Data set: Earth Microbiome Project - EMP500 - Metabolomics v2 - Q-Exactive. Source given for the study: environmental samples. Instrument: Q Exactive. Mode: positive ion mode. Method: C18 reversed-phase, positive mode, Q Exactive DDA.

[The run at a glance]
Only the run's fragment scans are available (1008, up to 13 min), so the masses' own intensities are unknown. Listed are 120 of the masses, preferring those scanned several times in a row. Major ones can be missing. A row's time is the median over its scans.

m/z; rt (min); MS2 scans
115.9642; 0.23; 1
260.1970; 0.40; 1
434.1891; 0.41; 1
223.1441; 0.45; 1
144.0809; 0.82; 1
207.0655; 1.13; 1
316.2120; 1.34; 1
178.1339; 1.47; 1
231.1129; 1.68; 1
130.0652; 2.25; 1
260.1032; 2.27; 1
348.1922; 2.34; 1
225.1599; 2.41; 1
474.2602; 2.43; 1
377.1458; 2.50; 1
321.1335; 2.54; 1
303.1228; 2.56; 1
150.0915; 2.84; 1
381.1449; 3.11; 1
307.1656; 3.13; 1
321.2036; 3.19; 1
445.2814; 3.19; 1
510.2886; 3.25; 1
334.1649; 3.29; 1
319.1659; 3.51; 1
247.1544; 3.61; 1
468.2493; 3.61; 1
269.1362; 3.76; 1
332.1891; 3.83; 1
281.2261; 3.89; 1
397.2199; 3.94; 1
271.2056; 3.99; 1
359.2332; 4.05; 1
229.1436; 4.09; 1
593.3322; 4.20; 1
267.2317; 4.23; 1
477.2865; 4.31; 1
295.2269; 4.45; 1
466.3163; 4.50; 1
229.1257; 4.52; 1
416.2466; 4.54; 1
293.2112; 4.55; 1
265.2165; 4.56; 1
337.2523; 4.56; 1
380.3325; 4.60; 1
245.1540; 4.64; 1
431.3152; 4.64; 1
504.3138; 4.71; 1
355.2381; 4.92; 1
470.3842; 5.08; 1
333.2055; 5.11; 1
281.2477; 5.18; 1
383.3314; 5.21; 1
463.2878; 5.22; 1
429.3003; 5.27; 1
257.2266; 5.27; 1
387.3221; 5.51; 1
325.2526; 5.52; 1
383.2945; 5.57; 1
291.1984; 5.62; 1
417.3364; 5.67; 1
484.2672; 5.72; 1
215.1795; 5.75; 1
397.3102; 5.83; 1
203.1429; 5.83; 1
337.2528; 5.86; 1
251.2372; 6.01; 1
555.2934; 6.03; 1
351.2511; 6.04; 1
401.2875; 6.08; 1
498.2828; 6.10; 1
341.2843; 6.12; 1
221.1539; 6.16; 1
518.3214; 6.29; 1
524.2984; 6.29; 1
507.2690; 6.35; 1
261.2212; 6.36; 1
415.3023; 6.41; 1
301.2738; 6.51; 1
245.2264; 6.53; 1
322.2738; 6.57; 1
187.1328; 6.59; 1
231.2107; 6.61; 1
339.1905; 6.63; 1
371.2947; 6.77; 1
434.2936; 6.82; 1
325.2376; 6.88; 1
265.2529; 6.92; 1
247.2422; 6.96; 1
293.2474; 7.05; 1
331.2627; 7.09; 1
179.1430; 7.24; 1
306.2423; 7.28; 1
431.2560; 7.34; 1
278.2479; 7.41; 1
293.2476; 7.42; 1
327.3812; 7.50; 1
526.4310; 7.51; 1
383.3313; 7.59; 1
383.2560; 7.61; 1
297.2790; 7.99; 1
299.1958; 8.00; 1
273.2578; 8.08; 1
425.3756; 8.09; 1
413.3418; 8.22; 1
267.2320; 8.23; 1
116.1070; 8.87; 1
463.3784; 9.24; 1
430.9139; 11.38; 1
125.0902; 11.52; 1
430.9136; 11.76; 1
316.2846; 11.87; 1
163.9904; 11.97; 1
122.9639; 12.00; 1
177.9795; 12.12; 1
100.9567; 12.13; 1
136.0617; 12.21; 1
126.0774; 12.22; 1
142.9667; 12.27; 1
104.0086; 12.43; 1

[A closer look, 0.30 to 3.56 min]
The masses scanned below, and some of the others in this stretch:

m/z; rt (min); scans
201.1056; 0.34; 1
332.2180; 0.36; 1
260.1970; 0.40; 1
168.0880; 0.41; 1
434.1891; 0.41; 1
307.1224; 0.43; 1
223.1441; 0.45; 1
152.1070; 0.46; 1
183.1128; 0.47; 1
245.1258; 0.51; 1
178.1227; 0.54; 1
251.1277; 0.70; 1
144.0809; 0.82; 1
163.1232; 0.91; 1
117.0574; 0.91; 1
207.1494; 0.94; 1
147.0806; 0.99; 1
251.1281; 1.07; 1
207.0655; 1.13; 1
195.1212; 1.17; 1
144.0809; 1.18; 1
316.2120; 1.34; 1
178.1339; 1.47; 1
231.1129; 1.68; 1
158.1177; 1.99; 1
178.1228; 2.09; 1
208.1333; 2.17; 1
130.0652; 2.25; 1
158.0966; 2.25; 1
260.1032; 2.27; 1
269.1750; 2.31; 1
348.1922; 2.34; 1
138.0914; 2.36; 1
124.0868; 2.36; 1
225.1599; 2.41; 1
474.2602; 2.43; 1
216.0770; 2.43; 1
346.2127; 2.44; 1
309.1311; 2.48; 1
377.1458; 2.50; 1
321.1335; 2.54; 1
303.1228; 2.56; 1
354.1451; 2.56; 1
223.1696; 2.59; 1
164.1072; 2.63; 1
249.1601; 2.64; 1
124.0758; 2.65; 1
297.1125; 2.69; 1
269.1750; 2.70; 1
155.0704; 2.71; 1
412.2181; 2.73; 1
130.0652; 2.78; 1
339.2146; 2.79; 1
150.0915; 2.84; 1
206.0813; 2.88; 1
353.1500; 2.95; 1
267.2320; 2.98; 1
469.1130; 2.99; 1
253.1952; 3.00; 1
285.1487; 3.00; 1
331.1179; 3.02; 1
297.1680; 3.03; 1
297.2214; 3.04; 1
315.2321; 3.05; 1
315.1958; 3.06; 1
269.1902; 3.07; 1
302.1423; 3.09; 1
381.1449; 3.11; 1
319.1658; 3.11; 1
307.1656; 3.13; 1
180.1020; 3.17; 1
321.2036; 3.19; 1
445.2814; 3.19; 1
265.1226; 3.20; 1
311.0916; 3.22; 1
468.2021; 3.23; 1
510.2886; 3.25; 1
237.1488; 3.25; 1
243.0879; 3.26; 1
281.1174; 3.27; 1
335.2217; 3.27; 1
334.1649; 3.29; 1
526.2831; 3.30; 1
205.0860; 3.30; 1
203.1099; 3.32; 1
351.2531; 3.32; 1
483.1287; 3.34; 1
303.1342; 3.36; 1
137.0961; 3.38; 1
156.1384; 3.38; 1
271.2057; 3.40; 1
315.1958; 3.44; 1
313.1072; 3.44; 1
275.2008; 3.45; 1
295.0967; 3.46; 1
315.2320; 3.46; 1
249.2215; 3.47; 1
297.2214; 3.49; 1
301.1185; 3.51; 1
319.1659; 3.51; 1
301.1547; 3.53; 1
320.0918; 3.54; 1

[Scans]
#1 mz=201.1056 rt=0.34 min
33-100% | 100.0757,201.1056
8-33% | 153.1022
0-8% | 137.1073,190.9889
Composition C9H17N2OS+; not identified further. (p = 0.98).
Annotated peaks: m/z 201.1056 precursor | m/z 153.1022 C8H13N2O+ (loss of CH4S) | m/z 137.1073 C8H13N2+ (loss of CH4OS) | m/z 100.0757 C5H10NO+

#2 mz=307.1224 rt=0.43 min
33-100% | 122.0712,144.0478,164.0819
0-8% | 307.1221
Likely formula C14H19N4O2S ([M]+, ion C14H19N4O2S+). (p = 0.99). Class: Diazines.
Annotated peaks: m/z 307.1221 precursor | m/z 164.0819 C8H10N3O+ | m/z 144.0478 C6H10NOS+ | m/z 122.0712 C6H8N3+
Chance of each structure for C14H19N4O2S [M]+: 20% CC(=O)Nc1nc(C)ncc1C[n+]1csc(CCO)c1C (in silico) | 9% CC(=O)OCCc1sc[n+](Cc2cnc(C)nc2N)c1C | 3% CC(=O)Nc1ccc(C[n+]2csc(CCO)c2C)c(N)n1 | 68% not listed

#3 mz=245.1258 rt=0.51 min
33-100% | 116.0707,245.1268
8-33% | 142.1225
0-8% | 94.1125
Ion formula probably C12H18N2NaO2+. Another ion of the same compound would help confirm this. (p = 0.83).
Annotated peaks: m/z 245.1268 precursor | m/z 142.1225 C8H16NO+ | m/z 116.0707 C5H10NO2+

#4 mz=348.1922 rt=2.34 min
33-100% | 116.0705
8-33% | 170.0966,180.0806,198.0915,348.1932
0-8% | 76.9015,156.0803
Ion formula probably C18H26N3O4+. Another ion of the same compound would help confirm this. (p = 0.69).
Annotated peaks: m/z 348.1932 precursor | m/z 198.0915 C13H12NO+ | m/z 180.0806 C13H10N+ | m/z 170.0966 C12H12N+ | m/z 156.0803 C11H10N+ | m/z 116.0705 C5H10NO2+

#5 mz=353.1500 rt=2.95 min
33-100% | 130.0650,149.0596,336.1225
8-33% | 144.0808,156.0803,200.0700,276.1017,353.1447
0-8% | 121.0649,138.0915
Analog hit: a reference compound | O=C(O)C(Cc1c[nH]c2ccccc12)NCC=Cc1ccccc1 | [M+H]+ | delta +31.9898 | +O2. Formula C20H20N2O4, [M+H]+. Suggests two more oxygens. The scaffold is a hypothesis.
Annotated peaks: m/z 336.1225 C20H18NO4+ (loss of NH3) | m/z 276.1017 C18H14NO2+ (loss of C2H7NO2) | m/z 200.0700 C12H10NO2+ | m/z 156.0803 C11H10N+ | m/z 149.0596 C9H9O2+ | m/z 144.0808 C10H10N+ | m/z 130.0650 C9H8N+

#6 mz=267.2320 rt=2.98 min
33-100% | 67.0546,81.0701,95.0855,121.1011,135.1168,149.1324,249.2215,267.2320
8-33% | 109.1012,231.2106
Composition C17H31O2+; not identified further. (p = 1.00).
Annotated peaks: m/z 267.2320 precursor | m/z 249.2215 C17H29O+ (loss of H2O) | m/z 231.2106 C17H27+ (loss of 2 H2O) | m/z 149.1324 C11H17+ | m/z 135.1168 C10H15+ | m/z 109.1012 C8H13+ | m/z 95.0855 C7H11+ | m/z 81.0701 C6H9+ | m/z 67.0546 C5H7+

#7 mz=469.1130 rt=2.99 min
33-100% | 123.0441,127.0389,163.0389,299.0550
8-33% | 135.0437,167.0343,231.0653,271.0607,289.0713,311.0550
Composition C24H21O10+; not identified further. (p = 0.95). Class: Flavonoids.
Annotated peaks: m/z 311.0550 C17H11O6+ | m/z 299.0550 C16H11O6+ | m/z 289.0713 C15H13O6+ | m/z 271.0607 C15H11O5+ | m/z 231.0653 C13H11O4+ | m/z 167.0343 C8H7O4+ | m/z 163.0389 C9H7O3+ | m/z 135.0437 C8H7O2+ | m/z 127.0389 C6H7O3+ | m/z 123.0441 C7H7O2+

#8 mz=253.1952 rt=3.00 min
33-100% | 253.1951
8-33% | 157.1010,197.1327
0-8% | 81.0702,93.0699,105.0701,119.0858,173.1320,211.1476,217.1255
Ion formula probably C19H25+. (p = 0.88).
Annotated peaks: m/z 253.1951 precursor | m/z 211.1476 C16H19+ (loss of C3H6) | m/z 197.1327 C15H17+ (loss of C4H8) | m/z 173.1320 C13H17+ (loss of C6H8) | m/z 157.1010 C12H13+ (loss of C7H12) | m/z 119.0858 C9H11+ | m/z 105.0701 C8H9+ | m/z 93.0699 C7H9+ | m/z 81.0702 C6H9+

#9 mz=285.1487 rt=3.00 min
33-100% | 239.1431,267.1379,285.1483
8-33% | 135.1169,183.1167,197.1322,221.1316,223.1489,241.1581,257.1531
Composition C18H21O3+; not identified further. (p = 1.00).
Annotated peaks: m/z 285.1483 precursor | m/z 267.1379 C18H19O2+ (loss of H2O) | m/z 257.1531 C17H21O2+ (loss of CO) | m/z 241.1581 C17H21O+ (loss of CO2) | m/z 239.1431 C17H19O+ (loss of CH2O2) | m/z 223.1489 C17H19+ (loss of CH2O3) | m/z 221.1316 C17H17+ (loss of CH2O2 + H2O) | m/z 197.1322 C15H17+ (loss of C3H4O3) | m/z 183.1167 C14H15+ | m/z 135.1169 C10H15+

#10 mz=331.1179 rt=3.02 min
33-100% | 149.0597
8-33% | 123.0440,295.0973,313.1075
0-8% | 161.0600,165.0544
Likely formula C18H18O6 ([M+H]+, ion C18H19O6+). (p = 0.99). Class: Furanoid lignans.
Annotated peaks: m/z 313.1075 C18H17O5+ (loss of H2O) | m/z 295.0973 C18H15O4+ (loss of 2 H2O) | m/z 165.0544 C9H9O3+ | m/z 161.0600 C10H9O2+ | m/z 149.0597 C9H9O2+ | m/z 123.0440 C7H7O2+
Chance of each structure for C18H18O6 [M+H]+: 13% 3,4-bis[(3,4-dihydroxyphenyl)methyl]oxolan-2-one, O=C1OCC(Cc2ccc(O)c(O)c2)C1Cc1ccc(O)c(O)c1 | 6% O=C1OCC(Cc2cc(O)cc(O)c2)C1Cc1cc(O)cc(O)c1 (in silico) | 81% not listed

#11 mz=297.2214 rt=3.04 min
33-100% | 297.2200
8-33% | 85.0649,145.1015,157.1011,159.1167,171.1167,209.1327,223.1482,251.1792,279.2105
Composition C21H29O+; not identified further. (p = 1.00). Class: Steroids and steroid derivatives.
Annotated peaks: m/z 297.2200 precursor | m/z 279.2105 C21H27+ (loss of H2O) | m/z 251.1792 C19H23+ (loss of C2H6O) | m/z 223.1482 C17H19+ (loss of C4H10O) | m/z 209.1327 C16H17+ (loss of C5H12O) | m/z 171.1167 C13H15+ | m/z 159.1167 C12H15+ | m/z 157.1011 C12H13+ | m/z 145.1015 C11H13+ | m/z 85.0649 C5H9O+

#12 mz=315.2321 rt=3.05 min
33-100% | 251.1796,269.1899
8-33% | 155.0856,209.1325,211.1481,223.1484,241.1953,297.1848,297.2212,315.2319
Composition C21H31O2+; not identified further. (p = 1.00). Class: Steroids and steroid derivatives.
Annotated peaks: m/z 315.2319 precursor | m/z 297.2212 C21H29O+ (loss of H2O) | m/z 269.1899 C19H25O+ (loss of C2H6O) | m/z 251.1796 C19H23+ | m/z 241.1953 C18H25+ (loss of C3H6O2) | m/z 211.1481 C16H19+ | m/z 155.0856 C12H11+

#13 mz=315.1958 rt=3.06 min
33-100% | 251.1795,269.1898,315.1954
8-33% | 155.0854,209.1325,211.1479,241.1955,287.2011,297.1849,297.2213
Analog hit: 7beta,18-Dihydroxykaurenolide | C=C1CC23CC1CCC2C1(C)CCCC2(CO)C(=O)OC(C21)C3O | [M+H]+ | delta -18.0106 | -H2O. That gives C20H27O3+. Treat the relationship as a lead only.
Annotated peaks: m/z 315.1954 precursor | m/z 297.1849 C20H25O2+ (loss of H2O) | m/z 287.2011 C19H27O2+ (loss of CO) | m/z 269.1898 C19H25O+ (loss of CH2O2) | m/z 251.1795 C19H23+ (loss of CH2O2 + H2O) | m/z 241.1955 C18H25+ (loss of C2H2O3) | m/z 211.1479 C16H19+ | m/z 209.1325 C16H17+ | m/z 155.0854 C12H11+

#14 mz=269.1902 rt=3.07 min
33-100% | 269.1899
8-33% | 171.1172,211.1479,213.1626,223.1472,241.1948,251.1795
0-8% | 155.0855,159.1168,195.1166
Composition C19H25O+; not identified further. (p = 1.00).
Annotated peaks: m/z 269.1899 precursor | m/z 251.1795 C19H23+ (loss of H2O) | m/z 241.1948 C18H25+ (loss of CO) | m/z 223.1472 C17H19+ (loss of C2H6O) | m/z 211.1479 C16H19+ (loss of C3H6O) | m/z 195.1166 C15H15+ (loss of C4H10O) | m/z 171.1172 C13H15+ (loss of C6H10O) | m/z 159.1168 C12H15+ | m/z 155.0855 C12H11+

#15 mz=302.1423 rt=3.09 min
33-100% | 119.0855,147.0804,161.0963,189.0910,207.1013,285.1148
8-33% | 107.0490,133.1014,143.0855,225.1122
Likely formula C14H20O4S ([M+NH4]+, ion C14H24NO4S+). (p = 0.90).
Annotated peaks: m/z 285.1148 C14H21O4S+ (loss of NH3) | m/z 225.1122 C12H17O4+ (loss of C2H7NS) | m/z 207.1013 C12H15O3+ | m/z 189.0910 C12H13O2+ | m/z 161.0963 C11H13O+ | m/z 147.0804 C10H11O+ | m/z 143.0855 C11H11+ | m/z 133.1014 C10H13+ | m/z 119.0855 C9H11+ | m/z 107.0490 C7H7O+

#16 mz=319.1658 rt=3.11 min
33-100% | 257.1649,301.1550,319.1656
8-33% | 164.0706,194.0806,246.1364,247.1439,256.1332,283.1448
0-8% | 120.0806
Likely formula C17H22N2O4 ([M+H]+, ion C17H23N2O4+). (p = 0.88).
Annotated peaks: m/z 319.1656 precursor | m/z 301.1550 C17H21N2O3+ (loss of H2O) | m/z 283.1448 C17H19N2O2+ (loss of 2 H2O) | m/z 257.1649 C16H21N2O+ (loss of CH2O3) | m/z 256.1332 C16H18NO2+ (loss of CH5NO2) | m/z 247.1439 C14H19N2O2+ (loss of C3H4O2) | m/z 246.1364 C14H18N2O2+• | m/z 194.0806 C10H12NO3+ | m/z 164.0706 C9H10NO2+ | m/z 120.0806 C8H10N+

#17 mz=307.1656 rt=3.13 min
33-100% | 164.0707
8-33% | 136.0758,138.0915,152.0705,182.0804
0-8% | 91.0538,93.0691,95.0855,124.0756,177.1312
Composition C16H23N2O4+; not identified further. (p = 0.99).
Annotated peaks: m/z 182.0804 C9H12NO3+ | m/z 164.0707 C9H10NO2+ | m/z 152.0705 C8H10NO2+ | m/z 138.0915 C8H12NO+ | m/z 136.0758 C8H10NO+ | m/z 124.0756 C7H10NO+ | m/z 95.0855 C7H11+ | m/z 93.0691 C7H9+ | m/z 91.0538 C7H7+

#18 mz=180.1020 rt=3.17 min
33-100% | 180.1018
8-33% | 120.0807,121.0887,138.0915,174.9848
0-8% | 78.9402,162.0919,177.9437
Composition C10H14NO2+; not identified further. (p = 0.99).
Annotated peaks: m/z 180.1018 precursor | m/z 162.0919 C10H12NO+ (loss of H2O) | m/z 138.0915 C8H12NO+ (loss of C2H2O) | m/z 120.0807 C8H10N+ (loss of C2H4O2)

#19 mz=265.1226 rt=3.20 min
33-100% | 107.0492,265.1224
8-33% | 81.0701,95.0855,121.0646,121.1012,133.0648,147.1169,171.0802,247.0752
Composition C18H17O2+; not identified further. (p = 1.00).
Annotated peaks: m/z 265.1224 precursor | m/z 171.0802 C12H11O+ (loss of C6H6O) | m/z 133.0648 C9H9O+ | m/z 121.0646 C8H9O+ | m/z 107.0492 C7H7O+ | m/z 95.0855 C7H11+ | m/z 81.0701 C6H9+
Chance of each structure: 11% Oc1ccc(C2Oc3ccc(O)cc3C3CCCC32)cc1 as [M+H-H2O]+ | 9% 4-[4-(4-hydroxyphenyl)cyclohexa-1,4-dien-1-yl]phenol, Oc1ccc(C2=CCC(c3ccc(O)cc3)=CC2)cc1 as [M+H]+ | 6% 3'-methyl-2,2'-spirobi[1,3-dihydroindene]-1',5,5'-triol, CC1c2cc(O)ccc2C(O)C12Cc1ccc(O)cc1C2 as [M+H-H2O]+ | 74% not listed

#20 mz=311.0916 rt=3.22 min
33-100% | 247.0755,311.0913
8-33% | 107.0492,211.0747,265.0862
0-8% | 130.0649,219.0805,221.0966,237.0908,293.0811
Likely formula C18H14O5 ([M+H]+, ion C18H15O5+). (p = 0.97).
Annotated peaks: m/z 311.0913 precursor | m/z 293.0811 C18H13O4+ (loss of H2O) | m/z 265.0862 C17H13O3+ (loss of CH2O2) | m/z 247.0755 C17H11O2+ (loss of CH2O2 + H2O) | m/z 237.0908 C16H13O2+ (loss of C2H2O3) | m/z 221.0966 C16H13O+ (loss of C2H2O4) | m/z 219.0805 C16H11O+ (loss of C2H4O4) | m/z 211.0747 C14H11O2+ | m/z 107.0492 C7H7O+

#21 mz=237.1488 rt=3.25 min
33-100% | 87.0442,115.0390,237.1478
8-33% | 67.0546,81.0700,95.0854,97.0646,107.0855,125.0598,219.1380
Composition C14H21O3+; not identified further. (p = 0.99).
Annotated peaks: m/z 237.1478 precursor | m/z 219.1380 C14H19O2+ (loss of H2O) | m/z 125.0598 C7H9O2+ | m/z 115.0390 C5H7O3+ | m/z 107.0855 C8H11+ | m/z 97.0646 C6H9O+ | m/z 95.0854 C7H11+ | m/z 87.0442 C4H7O2+ | m/z 81.0700 C6H9+ | m/z 67.0546 C5H7+

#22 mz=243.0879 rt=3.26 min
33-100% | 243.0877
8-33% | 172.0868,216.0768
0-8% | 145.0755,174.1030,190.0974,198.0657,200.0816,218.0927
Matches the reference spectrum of lumichrome. Formula C12H10N4O2, ion [M+H]+, structure c12nc3cc(C)c(C)cc3nc1nc(O)nc2O.
Annotated peaks: m/z 243.0877 precursor | m/z 216.0768 C11H10N3O2+ (loss of HCN) | m/z 200.0816 C11H10N3O+ (loss of HNCO) | m/z 198.0657 C11H8N3O+ (loss of CH3NO) | m/z 172.0868 C10H10N3+ (loss of C2HNO2)

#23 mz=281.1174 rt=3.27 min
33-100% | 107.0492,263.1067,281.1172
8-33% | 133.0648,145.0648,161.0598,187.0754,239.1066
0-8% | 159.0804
Composition C18H17O3+; not identified further. (p = 1.00).
Annotated peaks: m/z 281.1172 precursor | m/z 263.1067 C18H15O2+ (loss of H2O) | m/z 239.1066 C16H15O2+ (loss of C2H2O) | m/z 187.0754 C12H11O2+ (loss of C6H6O) | m/z 161.0598 C10H9O2+ | m/z 159.0804 C11H11O+ | m/z 145.0648 C10H9O+ | m/z 133.0648 C9H9O+ | m/z 107.0492 C7H7O+

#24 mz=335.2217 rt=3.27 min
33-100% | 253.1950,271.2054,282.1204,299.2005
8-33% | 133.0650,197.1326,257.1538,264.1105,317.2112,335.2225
Composition C20H31O4+; not identified further. (p = 0.99).
Annotated peaks: m/z 335.2225 precursor | m/z 317.2112 C20H29O3+ (loss of H2O) | m/z 299.2005 C20H27O2+ (loss of 2 H2O) | m/z 271.2054 C19H27O+ (loss of CH2O2 + H2O) | m/z 257.1538 C17H21O2+ | m/z 253.1950 C19H25+ | m/z 133.0650 C9H9O+

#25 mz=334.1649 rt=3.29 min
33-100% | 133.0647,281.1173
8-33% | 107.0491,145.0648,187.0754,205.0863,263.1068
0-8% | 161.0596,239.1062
Composition C18H24NO5+; not identified further. (p = 1.00).
Annotated peaks: m/z 281.1173 C18H17O3+ (loss of 2 H2O + NH3) | m/z 263.1068 C18H15O2+ | m/z 239.1062 C16H15O2+ | m/z 205.0863 C12H13O3+ | m/z 187.0754 C12H11O2+ | m/z 161.0596 C10H9O2+ | m/z 145.0648 C10H9O+ | m/z 133.0647 C9H9O+ | m/z 107.0491 C7H7O+

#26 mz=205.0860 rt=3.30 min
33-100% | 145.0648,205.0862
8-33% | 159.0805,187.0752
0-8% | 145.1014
Composition C12H13O3+; not identified further. (p = 1.00).
Annotated peaks: m/z 205.0862 precursor | m/z 187.0752 C12H11O2+ (loss of H2O) | m/z 159.0805 C11H11O+ (loss of CH2O2) | m/z 145.0648 C10H9O+ (loss of C2H4O2)

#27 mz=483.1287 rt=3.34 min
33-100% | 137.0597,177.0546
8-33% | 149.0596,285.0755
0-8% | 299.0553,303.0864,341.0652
Likely formula C25H22O10 ([M+H]+, ion C25H23O10+). (p = 0.96).
Annotated peaks: m/z 341.0652 C18H13O7+ | m/z 303.0864 C16H15O6+ | m/z 299.0553 C16H11O6+ | m/z 285.0755 C16H13O5+ | m/z 177.0546 C10H9O3+ | m/z 149.0596 C9H9O2+ | m/z 137.0597 C8H9O2+

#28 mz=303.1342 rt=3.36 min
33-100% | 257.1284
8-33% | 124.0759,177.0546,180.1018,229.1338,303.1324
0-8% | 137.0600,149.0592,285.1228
Likely formula C16H18N2O4 ([M+H]+, ion C16H19N2O4+). (p = 0.91).
Annotated peaks: m/z 303.1324 precursor | m/z 285.1228 C16H17N2O3+ (loss of H2O) | m/z 257.1284 C15H17N2O2+ (loss of CH2O2) | m/z 229.1338 C14H17N2O+ (loss of C2H2O3) | m/z 180.1018 C10H14NO2+ | m/z 177.0546 C10H9O3+ | m/z 149.0592 C9H9O2+ | m/z 137.0600 C8H9O2+ | m/z 124.0759 C7H10NO+
Chance of each structure for C16H18N2O4 [M+H]+: 17% C=CC1=C(C)C(=CC2=C(C)C(CCC(=O)O)C(=O)N2)NC1=O | 83% not listed

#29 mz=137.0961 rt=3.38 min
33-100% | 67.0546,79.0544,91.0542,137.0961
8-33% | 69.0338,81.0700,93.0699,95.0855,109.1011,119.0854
Composition C9H13O+; not identified further. (p = 1.00).
Annotated peaks: m/z 137.0961 precursor | m/z 119.0854 C9H11+ (loss of H2O) | m/z 109.1011 C8H13+ (loss of CO) | m/z 95.0855 C7H11+ (loss of C2H2O) | m/z 93.0699 C7H9+ (loss of C2H4O) | m/z 91.0542 C7H7+ (loss of C2H6O) | m/z 81.0700 C6H9+ (loss of C3H4O) | m/z 79.0544 C6H7+ (loss of C3H6O) | m/z 69.0338 C4H5O+ (loss of C5H8) | m/z 67.0546 C5H7+ (loss of C4H6O)

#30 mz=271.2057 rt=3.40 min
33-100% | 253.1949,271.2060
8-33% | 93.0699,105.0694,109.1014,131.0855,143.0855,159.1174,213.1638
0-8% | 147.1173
Composition C19H27O+; not identified further. (p = 1.00).
Annotated peaks: m/z 271.2060 precursor | m/z 253.1949 C19H25+ (loss of H2O) | m/z 213.1638 C16H21+ (loss of C3H6O) | m/z 159.1174 C12H15+ | m/z 147.1173 C11H15+ | m/z 143.0855 C11H11+ | m/z 131.0855 C10H11+ | m/z 109.1014 C8H13+ | m/z 105.0694 C8H9+ | m/z 93.0699 C7H9+
Chance of each structure: 40% androstanedione, CC12CCC3C(CCC4CC(=O)CCC43C)C1CCC2=O as [M+H-H2O]+ | 8% CC12CCC3C(=CC=C4CCCCC43C)C1CCC2=O as [M+H]+ | 5% CC12CCC3C(C(=O)CC4CCCCC43C)C1CCC2=O as [M+H-H2O]+ | 5% CC1=CC2=CCC3C(CCC4(C)C(=O)CCC34)C2CC1 as [M+H]+ | 4% CC12CCC3C(CCC4C(=O)CCCC43C)C1CCC2=O as [M+H-H2O]+ | 38% not listed

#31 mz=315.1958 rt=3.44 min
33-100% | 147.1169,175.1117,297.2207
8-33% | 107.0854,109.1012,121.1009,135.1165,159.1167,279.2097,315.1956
Composition C20H27O3+; not identified further. (p = 1.00).
Annotated peaks: m/z 315.1956 precursor | m/z 175.1117 C12H15O+ | m/z 159.1167 C12H15+ | m/z 147.1169 C11H15+ | m/z 135.1165 C10H15+ | m/z 109.1012 C8H13+ | m/z 107.0854 C8H11+

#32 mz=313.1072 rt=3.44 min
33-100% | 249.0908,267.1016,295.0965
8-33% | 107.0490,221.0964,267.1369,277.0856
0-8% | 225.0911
Likely formula C18H16O5 ([M+H]+, ion C18H17O5+). (p = 0.88).
Annotated peaks: m/z 295.0965 C18H15O4+ (loss of H2O) | m/z 277.0856 C18H13O3+ (loss of 2 H2O) | m/z 267.1016 C17H15O3+ (loss of CH2O2) | m/z 249.0908 C17H13O2+ (loss of CH2O2 + H2O) | m/z 225.0911 C15H13O2+ (loss of C3H4O3) | m/z 221.0964 C16H13O+ (loss of C2H4O4) | m/z 107.0490 C7H7O+

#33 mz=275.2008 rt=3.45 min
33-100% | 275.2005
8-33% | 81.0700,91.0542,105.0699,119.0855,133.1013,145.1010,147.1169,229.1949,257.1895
Composition C18H27O2+; not identified further. (p = 1.00).
Annotated peaks: m/z 275.2005 precursor | m/z 257.1895 C18H25O+ (loss of H2O) | m/z 229.1949 C17H25+ (loss of CH2O2) | m/z 147.1169 C11H15+ | m/z 145.1010 C11H13+ | m/z 133.1013 C10H13+ | m/z 119.0855 C9H11+ | m/z 105.0699 C8H9+ | m/z 91.0542 C7H7+ | m/z 81.0700 C6H9+

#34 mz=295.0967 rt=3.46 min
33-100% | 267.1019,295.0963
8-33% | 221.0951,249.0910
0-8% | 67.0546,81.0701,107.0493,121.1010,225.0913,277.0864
Appears at about the same time as scan 32, and the two masses fit one molecule, C18H16O5, as [M+H]+ there and [M+H-H2O]+ here. So this ion is probably C18H15O4+.
Annotated peaks: m/z 295.0963 precursor | m/z 277.0864 C18H13O3+ (loss of H2O) | m/z 267.1019 C17H15O3+ (loss of CO) | m/z 249.0910 C17H13O2+ (loss of CH2O2) | m/z 225.0913 C15H13O2+ (loss of C3H2O2) | m/z 107.0493 C7H7O+ | m/z 81.0701 C6H9+ | m/z 67.0546 C5H7+

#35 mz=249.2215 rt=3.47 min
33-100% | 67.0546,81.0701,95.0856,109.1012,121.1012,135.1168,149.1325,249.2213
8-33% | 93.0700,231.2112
Composition C17H29O+; not identified further. (p = 1.00).
Annotated peaks: m/z 249.2213 precursor | m/z 231.2112 C17H27+ (loss of H2O) | m/z 149.1325 C11H17+ | m/z 135.1168 C10H15+ | m/z 109.1012 C8H13+ | m/z 95.0856 C7H11+ | m/z 93.0700 C7H9+ | m/z 81.0701 C6H9+ | m/z 67.0546 C5H7+

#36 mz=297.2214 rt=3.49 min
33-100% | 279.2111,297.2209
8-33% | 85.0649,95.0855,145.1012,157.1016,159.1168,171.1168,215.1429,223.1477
Composition C21H29O+; not identified further. (p = 0.96).
Annotated peaks: m/z 297.2209 precursor | m/z 279.2111 C21H27+ (loss of H2O) | m/z 223.1477 C17H19+ (loss of C4H10O) | m/z 215.1429 C15H19O+ (loss of C6H10) | m/z 171.1168 C13H15+ | m/z 159.1168 C12H15+ | m/z 157.1016 C12H13+ | m/z 145.1012 C11H13+ | m/z 95.0855 C7H11+ | m/z 85.0649 C5H9O+

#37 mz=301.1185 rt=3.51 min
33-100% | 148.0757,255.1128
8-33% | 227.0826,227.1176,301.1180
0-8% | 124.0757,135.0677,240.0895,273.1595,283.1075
Likely formula C16H16N2O4 ([M+H]+, ion C16H17N2O4+). (p = 0.88).
Annotated peaks: m/z 301.1180 precursor | m/z 283.1075 C16H15N2O3+ (loss of H2O) | m/z 255.1128 C15H15N2O2+ (loss of CH2O2) | m/z 227.1176 C14H15N2O+ (loss of C2H2O3) | m/z 227.0826 C13H11N2O2+ (loss of C3H6O2) | m/z 148.0757 C9H10NO+ | m/z 124.0757 C7H10NO+

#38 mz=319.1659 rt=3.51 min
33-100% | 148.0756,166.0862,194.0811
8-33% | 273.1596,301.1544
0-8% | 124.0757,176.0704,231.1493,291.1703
Likely formula C17H22N2O4 ([M+H]+, ion C17H23N2O4+). (p = 0.96).
Annotated peaks: m/z 301.1544 C17H21N2O3+ (loss of H2O) | m/z 291.1703 C16H23N2O3+ (loss of CO) | m/z 273.1596 C16H21N2O2+ (loss of CH2O2) | m/z 231.1493 C14H19N2O+ (loss of C3H4O3) | m/z 194.0811 C10H12NO3+ | m/z 176.0704 C10H10NO2+ | m/z 166.0862 C9H12NO2+ | m/z 148.0756 C9H10NO+ | m/z 124.0757 C7H10NO+

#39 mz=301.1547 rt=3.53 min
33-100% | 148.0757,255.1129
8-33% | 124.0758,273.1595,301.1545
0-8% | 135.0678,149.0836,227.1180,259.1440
Comes out with scan 38, and the two masses fit one molecule, C17H22N2O4, as [M+H]+ there and [M+H-H2O]+ here. That would make the ion C17H21N2O3+.
Annotated peaks: m/z 301.1545 precursor | m/z 273.1595 C16H21N2O2+ (loss of CO) | m/z 259.1440 C15H19N2O2+ (loss of C2H2O) | m/z 255.1129 C15H15N2O2+ (loss of C2H6O) | m/z 227.1180 C14H15N2O+ (loss of C3H6O2) | m/z 148.0757 C9H10NO+ | m/z 124.0758 C7H10NO+

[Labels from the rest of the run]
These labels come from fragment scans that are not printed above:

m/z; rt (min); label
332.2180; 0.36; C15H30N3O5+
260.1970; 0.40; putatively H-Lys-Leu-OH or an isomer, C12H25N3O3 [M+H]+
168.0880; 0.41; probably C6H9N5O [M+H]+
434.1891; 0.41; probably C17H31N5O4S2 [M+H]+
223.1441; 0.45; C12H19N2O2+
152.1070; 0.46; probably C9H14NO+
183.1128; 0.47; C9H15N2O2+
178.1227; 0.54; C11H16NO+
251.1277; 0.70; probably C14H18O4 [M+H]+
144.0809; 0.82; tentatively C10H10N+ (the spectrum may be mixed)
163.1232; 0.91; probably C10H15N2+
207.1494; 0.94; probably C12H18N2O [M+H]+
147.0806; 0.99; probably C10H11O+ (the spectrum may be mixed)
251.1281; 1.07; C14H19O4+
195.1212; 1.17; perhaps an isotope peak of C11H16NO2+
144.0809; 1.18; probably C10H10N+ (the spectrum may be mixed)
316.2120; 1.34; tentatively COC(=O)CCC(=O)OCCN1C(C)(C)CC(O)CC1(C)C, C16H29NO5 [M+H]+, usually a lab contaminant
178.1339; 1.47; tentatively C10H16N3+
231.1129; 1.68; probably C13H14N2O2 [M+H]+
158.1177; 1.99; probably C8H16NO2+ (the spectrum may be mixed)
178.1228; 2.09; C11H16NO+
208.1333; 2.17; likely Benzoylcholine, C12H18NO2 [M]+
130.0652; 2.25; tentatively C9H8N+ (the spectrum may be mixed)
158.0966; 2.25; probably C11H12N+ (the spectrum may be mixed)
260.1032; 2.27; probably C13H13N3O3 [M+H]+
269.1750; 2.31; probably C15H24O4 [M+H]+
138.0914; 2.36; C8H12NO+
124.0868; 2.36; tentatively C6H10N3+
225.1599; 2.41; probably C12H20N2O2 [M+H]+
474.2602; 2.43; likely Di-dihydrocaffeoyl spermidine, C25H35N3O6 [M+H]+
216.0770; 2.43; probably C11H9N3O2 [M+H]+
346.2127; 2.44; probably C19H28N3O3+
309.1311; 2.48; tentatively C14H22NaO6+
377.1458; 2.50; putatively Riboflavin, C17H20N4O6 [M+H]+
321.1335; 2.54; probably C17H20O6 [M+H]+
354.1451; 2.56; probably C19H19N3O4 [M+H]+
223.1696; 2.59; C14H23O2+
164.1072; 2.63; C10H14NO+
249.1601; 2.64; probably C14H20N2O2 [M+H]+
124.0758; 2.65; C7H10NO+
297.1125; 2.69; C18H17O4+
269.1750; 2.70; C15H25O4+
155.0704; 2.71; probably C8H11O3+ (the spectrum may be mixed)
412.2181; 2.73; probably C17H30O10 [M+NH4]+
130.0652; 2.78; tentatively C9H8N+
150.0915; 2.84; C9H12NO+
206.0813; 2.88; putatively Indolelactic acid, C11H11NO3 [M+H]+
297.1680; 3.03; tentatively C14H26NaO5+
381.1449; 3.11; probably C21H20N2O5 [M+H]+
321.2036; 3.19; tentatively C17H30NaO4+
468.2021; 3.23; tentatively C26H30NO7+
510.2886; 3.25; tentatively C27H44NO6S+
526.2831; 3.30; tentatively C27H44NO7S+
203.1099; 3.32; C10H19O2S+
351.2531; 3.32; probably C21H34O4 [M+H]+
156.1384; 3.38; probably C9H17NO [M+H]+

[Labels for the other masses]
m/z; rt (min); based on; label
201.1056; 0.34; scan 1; C9H17N2OS+
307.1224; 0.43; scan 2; probably C14H19N4O2S [M]+
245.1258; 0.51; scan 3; tentatively C12H18N2NaO2+
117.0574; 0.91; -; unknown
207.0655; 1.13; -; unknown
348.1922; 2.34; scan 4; tentatively C18H26N3O4+
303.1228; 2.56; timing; probably [M+H-H2O]+ of the molecule that gives 321.1335 (C17H20O6)
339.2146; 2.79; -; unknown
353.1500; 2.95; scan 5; probably C20H20N2O4 [M+H]+
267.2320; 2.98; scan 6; C17H31O2+
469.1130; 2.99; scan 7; C24H21O10+
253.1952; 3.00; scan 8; tentatively C19H25+
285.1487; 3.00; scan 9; C18H21O3+
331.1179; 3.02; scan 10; probably C18H18O6 [M+H]+
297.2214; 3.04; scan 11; C21H29O+
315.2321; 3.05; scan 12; C21H31O2+
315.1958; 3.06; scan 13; C20H27O3+
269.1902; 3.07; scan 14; C19H25O+
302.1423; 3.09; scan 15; probably C14H20O4S [M+NH4]+
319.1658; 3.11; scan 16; probably C17H22N2O4 [M+H]+
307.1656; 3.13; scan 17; C16H23N2O4+
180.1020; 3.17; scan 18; C10H14NO2+
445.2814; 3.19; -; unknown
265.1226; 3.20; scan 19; C18H17O2+
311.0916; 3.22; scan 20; probably C18H14O5 [M+H]+
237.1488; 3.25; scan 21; C14H21O3+
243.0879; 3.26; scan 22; putatively lumichrome, C12H10N4O2 [M+H]+
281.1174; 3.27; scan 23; C18H17O3+
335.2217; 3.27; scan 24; C20H31O4+
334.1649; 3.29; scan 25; C18H24NO5+
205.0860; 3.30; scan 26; C12H13O3+
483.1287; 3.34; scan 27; probably C25H22O10 [M+H]+
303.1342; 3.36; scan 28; probably C16H18N2O4 [M+H]+
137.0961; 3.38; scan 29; C9H13O+
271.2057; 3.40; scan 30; C19H27O+
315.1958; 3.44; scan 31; C20H27O3+
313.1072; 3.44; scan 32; probably C18H16O5 [M+H]+
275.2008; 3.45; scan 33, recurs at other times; C18H27O2+ (perhaps background, or a peak's tail)
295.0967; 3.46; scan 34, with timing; probably [M+H-H2O]+ of the molecule that gives 313.1072 (C18H16O5)
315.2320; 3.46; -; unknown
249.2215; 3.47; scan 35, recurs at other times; C17H29O+ (perhaps background, or a peak's tail)
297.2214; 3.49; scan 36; C21H29O+
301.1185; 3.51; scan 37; probably C16H16N2O4 [M+H]+
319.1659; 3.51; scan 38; probably C17H22N2O4 [M+H]+
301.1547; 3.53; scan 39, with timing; probably [M+H-H2O]+ of the molecule that gives 319.1659 (C17H22N2O4)
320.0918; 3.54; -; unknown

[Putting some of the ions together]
- At 2.54 min, 2 masses probably come from one molecule, C17H20O6: 321.1335 [M+H]+ and 303.1228 [M+H-H2O]+.
- At 3.44 min, 2 masses probably come from one molecule, C18H16O5: 313.1072 [M+H]+ and 295.0967 [M+H-H2O]+.
- At 3.51 min, 2 masses probably come from one molecule, C17H22N2O4: 319.1659 [M+H]+ and 301.1547 [M+H-H2O]+.